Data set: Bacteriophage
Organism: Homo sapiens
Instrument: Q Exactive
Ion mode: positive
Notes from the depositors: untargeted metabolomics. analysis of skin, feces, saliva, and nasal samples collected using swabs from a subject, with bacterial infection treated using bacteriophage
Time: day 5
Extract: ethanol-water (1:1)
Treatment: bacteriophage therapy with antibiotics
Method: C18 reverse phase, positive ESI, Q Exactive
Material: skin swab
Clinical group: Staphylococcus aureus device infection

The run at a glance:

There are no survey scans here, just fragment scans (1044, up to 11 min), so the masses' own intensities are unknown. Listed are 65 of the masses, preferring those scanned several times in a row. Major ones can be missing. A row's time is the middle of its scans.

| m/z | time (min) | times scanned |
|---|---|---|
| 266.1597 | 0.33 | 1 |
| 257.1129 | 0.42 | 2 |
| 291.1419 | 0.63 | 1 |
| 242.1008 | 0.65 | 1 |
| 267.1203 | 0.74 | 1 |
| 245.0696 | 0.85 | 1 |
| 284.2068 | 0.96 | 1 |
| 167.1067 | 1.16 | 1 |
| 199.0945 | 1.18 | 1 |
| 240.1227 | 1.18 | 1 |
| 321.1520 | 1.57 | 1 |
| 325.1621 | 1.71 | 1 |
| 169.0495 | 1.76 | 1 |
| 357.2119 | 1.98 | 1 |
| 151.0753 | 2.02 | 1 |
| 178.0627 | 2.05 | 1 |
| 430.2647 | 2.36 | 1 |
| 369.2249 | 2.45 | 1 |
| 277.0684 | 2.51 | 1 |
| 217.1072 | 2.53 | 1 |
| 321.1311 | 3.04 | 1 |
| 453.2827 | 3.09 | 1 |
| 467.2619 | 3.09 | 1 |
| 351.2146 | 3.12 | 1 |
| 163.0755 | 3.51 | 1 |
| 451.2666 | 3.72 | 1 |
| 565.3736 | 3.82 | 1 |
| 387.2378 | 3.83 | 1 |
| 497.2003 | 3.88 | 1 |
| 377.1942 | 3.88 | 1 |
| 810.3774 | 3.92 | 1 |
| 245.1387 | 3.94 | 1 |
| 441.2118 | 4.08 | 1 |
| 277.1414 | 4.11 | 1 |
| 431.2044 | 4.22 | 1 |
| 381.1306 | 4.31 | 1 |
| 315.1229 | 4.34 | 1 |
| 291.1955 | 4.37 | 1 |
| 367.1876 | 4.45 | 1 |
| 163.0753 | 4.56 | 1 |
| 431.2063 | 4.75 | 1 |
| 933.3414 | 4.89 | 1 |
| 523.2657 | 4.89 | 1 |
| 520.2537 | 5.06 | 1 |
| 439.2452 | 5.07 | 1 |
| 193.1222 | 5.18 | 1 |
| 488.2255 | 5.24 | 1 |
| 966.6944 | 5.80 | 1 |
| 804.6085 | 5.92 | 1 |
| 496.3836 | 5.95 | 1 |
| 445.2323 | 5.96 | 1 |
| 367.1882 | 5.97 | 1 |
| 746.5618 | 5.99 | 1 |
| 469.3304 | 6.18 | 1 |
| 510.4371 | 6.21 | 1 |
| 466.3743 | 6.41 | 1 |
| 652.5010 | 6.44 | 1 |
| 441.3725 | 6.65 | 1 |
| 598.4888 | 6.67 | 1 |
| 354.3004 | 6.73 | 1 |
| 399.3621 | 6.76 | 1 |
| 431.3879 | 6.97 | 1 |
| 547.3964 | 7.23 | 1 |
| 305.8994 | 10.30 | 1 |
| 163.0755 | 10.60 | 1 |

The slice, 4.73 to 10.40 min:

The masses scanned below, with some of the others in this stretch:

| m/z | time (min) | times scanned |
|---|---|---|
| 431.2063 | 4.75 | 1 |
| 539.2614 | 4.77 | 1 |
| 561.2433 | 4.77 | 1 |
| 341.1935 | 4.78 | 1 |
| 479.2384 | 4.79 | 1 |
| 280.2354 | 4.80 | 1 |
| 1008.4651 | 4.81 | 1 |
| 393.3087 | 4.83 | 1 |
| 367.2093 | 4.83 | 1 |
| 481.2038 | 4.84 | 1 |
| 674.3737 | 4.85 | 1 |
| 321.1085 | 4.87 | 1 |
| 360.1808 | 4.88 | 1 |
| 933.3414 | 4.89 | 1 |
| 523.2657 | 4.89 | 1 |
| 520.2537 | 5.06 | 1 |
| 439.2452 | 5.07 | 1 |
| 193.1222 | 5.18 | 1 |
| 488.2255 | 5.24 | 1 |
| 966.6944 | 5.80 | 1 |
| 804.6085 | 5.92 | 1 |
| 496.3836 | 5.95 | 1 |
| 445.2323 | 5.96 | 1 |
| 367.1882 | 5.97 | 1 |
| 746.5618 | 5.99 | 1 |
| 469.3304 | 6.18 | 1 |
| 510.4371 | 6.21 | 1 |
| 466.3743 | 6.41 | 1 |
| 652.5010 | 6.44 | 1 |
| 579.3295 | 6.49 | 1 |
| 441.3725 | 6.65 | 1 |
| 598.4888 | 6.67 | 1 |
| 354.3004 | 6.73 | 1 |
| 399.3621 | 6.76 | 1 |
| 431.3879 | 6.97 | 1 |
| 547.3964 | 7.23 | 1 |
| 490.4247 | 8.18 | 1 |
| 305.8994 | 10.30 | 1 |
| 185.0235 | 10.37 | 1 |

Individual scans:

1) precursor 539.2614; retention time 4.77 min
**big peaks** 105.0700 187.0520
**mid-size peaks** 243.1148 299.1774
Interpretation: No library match. Tentative formulas, best first: C29H40NaO8+, score 0.50; C24H44O11P+, score 0.44. Small ions: 105.0700 C8H9+.

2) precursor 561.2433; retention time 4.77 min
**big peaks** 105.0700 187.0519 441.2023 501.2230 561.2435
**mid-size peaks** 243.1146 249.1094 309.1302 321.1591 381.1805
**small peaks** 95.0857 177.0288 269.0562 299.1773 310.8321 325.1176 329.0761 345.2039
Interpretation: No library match. No formula scored well. Neutral losses: C2H4O2 to 501.2230, C6H12O6 to 381.1805. Small ions: 105.0700 C8H9+.

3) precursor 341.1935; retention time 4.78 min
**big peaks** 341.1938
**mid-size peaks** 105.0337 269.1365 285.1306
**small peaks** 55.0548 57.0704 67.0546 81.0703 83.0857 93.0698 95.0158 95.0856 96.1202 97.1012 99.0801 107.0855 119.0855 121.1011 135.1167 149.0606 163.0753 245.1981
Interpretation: Likely formula C16H30O6 ([M+Na]+, ion C16H30NaO6+). This scan alone may not settle the call.
Annotated peaks: 341.1938 C16H30NaO6+ precursor; 285.1306 C12H22NaO6+ (loss of C4H8); 269.1365 C12H22NaO5+ (loss of C4H8O); 163.0753 C10H11O2+; 149.0606 C9H9O2+; 135.1167 C10H15+; 121.1011 C9H13+; 119.0855 C9H11+; 107.0855 C8H11+; 105.0337 C7H5O+; 99.0801 C6H11O+; 97.1012 C7H13+; 95.0856 C7H11+; 93.0698 C7H9+; 83.0857 C6H11+; 81.0703 C6H9+; 67.0546 C5H7+; 57.0704 C4H9+; 55.0548 C4H7+

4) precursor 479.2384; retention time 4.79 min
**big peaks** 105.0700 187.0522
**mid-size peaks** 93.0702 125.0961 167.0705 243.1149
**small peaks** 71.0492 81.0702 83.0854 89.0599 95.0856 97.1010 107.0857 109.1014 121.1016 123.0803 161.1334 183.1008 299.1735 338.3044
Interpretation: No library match. No formula scored well. Small ions: 167.0705 C9H11O3+, 125.0961 C8H13O+, 109.1014 C8H13+, 105.0700 C8H9+, 97.1010 C7H13+, 95.0856 C7H11+, 93.0702 C7H9+, 89.0599 C4H9O2+, 81.0702 C6H9+.

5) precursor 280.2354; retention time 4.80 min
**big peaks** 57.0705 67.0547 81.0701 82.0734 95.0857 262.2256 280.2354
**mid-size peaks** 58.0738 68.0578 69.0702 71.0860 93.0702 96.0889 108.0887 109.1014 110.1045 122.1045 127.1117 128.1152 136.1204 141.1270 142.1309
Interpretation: The ion is C18H31O2+. The selected precursor is its M+1 isotope peak.

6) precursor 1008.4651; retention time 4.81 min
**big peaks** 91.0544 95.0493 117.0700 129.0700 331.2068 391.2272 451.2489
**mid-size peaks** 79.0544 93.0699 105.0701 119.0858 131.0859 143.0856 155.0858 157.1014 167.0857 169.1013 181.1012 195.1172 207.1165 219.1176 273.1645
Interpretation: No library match. No formula scored well. Small ions: 169.1013 C13H13+, 157.1014 C12H13+, 155.0858 C12H11+, 143.0856 C11H11+, 131.0859 C10H11+, 129.0700 C10H9+, 119.0858 C9H11+, 117.0700 C9H9+, 105.0701 C8H9+, 95.0493 C6H7O+, 93.0699 C7H9+, 91.0544 C7H7+, 79.0544 C6H7+.

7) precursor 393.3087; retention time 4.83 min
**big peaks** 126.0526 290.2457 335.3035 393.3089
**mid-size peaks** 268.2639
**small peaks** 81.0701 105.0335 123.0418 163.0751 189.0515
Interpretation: [M+Na]+ of C21H42N2O3; probably Myristamidopropyl betaine, CCCCCCCCCCCCCC(=O)NCCC[N+](C)(C)CC(=O)[O-] or a near isomer. Class: Carboxylic acids and derivatives.
Annotated peaks: 393.3089 C21H42N2NaO3+ precursor; 335.3035 C19H40N2NaO+ (loss of C2H2O2); 290.2457 C17H33NNaO+; 268.2639 C17H34NO+; 163.0751 C10H11O2+; 126.0526 C4H9NNaO2+; 123.0418 C5H8NaO2+; 105.0335 C7H5O+; 81.0701 C6H9+

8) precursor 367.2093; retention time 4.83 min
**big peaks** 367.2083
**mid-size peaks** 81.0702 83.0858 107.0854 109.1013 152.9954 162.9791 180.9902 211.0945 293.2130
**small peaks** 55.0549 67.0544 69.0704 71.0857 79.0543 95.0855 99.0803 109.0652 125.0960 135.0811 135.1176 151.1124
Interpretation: Likely formula C18H32O6 ([M+Na]+, ion C18H32NaO6+).
Annotated peaks: 367.2083 C18H32NaO6+ precursor; 211.0945 C9H16NaO4+; 151.1124 C10H15O+; 135.1176 C10H15+; 135.0811 C9H11O+; 125.0960 C8H13O+; 109.1013 C8H13+; 109.0652 C7H9O+; 107.0854 C8H11+; 99.0803 C6H11O+; 95.0855 C7H11+; 83.0858 C6H11+; 81.0702 C6H9+; 79.0543 C6H7+; 71.0857 C5H11+; 69.0704 C5H9+; 67.0544 C5H7+; 55.0549 C4H7+

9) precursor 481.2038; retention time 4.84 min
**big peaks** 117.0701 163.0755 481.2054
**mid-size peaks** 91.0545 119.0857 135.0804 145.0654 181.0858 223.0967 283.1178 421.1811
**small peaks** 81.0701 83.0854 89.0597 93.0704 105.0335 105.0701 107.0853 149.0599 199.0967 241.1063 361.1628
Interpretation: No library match. Tentative formulas, best first: C19H33N2O12+, score 0.28. Small ions: 135.0804 C9H11O+, 119.0857 C9H11+, 117.0701 C9H9+, 107.0853 C8H11+, 91.0545 C7H7+.

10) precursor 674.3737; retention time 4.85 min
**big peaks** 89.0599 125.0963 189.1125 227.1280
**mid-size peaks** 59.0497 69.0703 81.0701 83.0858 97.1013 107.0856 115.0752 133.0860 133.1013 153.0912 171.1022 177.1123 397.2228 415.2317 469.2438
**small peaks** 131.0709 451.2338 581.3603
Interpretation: Best ion formula, uncertain: C33H56NO13+. This spectrum alone may not be enough to confirm it.
Annotated peaks: 469.2438 C24H37O9+; 451.2338 C24H35O8+; 415.2317 C21H35O8+; 397.2228 C21H33O7+; 227.1280 C12H19O4+; 189.1125 C9H17O4+; 177.1123 C8H17O4+; 171.1022 C9H15O3+; 153.0912 C9H13O2+; 133.1013 C10H13+; 133.0860 C6H13O3+; 131.0709 C6H11O3+; 125.0963 C8H13O+; 115.0752 C6H11O2+; 107.0856 C8H11+; 97.1013 C7H13+; 89.0599 C4H9O2+; 83.0858 C6H11+; 81.0701 C6H9+; 69.0703 C5H9+; 59.0497 C3H7O+

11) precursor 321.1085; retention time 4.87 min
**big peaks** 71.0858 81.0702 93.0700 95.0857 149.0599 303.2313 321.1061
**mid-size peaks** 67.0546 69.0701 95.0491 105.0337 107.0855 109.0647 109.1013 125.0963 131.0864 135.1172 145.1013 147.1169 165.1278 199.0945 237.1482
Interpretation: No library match. No formula scored well. Small ions: 165.1278 C11H17O+, 147.1169 C11H15+, 145.1013 C11H13+, 135.1172 C10H15+, 125.0963 C8H13O+, 109.1013 C8H13+, 109.0647 C7H9O+, 107.0855 C8H11+, 95.0857 C7H11+, 95.0491 C6H7O+, 93.0700 C7H9+, 81.0702 C6H9+, 71.0858 C5H11+, 69.0701 C5H9+, 67.0546 C5H7+.

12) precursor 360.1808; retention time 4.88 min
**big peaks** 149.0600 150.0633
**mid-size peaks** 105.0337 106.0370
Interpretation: Best ion formula, uncertain: C20H26NO5+. This ion alone may not settle the call.
Annotated peaks: 149.0600 C9H9O2+; 105.0337 C7H5O+

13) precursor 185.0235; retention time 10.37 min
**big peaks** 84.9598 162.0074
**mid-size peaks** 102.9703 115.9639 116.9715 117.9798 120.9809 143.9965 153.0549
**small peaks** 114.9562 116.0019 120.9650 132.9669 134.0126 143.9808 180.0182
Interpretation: Probably not a sample metabolite as such: calcium adduct ion, CaC5H9N2O3+.

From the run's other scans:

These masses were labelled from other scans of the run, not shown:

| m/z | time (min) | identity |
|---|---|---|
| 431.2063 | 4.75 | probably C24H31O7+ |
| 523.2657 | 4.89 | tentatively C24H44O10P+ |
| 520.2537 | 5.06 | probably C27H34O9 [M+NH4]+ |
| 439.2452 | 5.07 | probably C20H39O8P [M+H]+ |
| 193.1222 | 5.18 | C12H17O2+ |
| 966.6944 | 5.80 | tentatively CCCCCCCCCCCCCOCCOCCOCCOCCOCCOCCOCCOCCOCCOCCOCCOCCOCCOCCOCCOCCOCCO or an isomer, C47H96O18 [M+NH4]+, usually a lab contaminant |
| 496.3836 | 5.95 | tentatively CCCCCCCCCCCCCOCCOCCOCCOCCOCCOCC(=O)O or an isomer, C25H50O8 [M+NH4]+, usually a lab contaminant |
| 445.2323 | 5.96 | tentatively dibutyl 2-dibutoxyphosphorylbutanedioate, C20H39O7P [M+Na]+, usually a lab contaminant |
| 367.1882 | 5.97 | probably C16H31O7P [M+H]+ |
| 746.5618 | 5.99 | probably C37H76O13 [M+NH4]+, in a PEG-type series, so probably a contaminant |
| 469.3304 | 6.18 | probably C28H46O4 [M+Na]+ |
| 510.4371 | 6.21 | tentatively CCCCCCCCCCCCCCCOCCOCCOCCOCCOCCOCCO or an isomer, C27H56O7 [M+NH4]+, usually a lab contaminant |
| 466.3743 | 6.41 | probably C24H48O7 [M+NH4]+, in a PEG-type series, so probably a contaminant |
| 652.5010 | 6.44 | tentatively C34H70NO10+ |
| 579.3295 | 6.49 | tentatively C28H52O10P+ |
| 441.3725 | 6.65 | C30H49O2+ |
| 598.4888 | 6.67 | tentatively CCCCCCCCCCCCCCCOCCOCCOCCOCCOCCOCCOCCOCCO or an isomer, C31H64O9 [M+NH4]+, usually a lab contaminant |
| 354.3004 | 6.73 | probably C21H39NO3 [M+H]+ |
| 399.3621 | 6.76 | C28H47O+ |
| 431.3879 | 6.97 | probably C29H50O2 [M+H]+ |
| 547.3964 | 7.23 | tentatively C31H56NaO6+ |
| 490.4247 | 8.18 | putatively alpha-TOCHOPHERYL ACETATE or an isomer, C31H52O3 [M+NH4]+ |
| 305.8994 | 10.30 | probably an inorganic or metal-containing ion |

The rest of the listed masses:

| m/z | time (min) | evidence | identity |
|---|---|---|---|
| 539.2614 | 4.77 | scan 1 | not assigned |
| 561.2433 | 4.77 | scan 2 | not assigned |
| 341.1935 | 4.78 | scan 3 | probably C16H30O6 [M+Na]+ |
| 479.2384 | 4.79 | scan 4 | not assigned |
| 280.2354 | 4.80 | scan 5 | perhaps an isotope peak of C18H31O2+ |
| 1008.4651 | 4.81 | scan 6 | not assigned |
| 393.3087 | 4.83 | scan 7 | likely Myristamidopropyl betaine or an isomer, C21H42N2O3 [M+Na]+, usually a lab contaminant |
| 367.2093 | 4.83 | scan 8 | probably C18H32O6 [M+Na]+ |
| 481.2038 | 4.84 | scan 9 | not assigned |
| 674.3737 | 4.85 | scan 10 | tentatively C33H56NO13+ |
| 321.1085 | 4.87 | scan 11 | not assigned |
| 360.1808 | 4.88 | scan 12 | tentatively C20H26NO5+ |
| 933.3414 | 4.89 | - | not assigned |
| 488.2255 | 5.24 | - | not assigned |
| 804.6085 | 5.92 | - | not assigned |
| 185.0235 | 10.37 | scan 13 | probably a calcium adduct ion |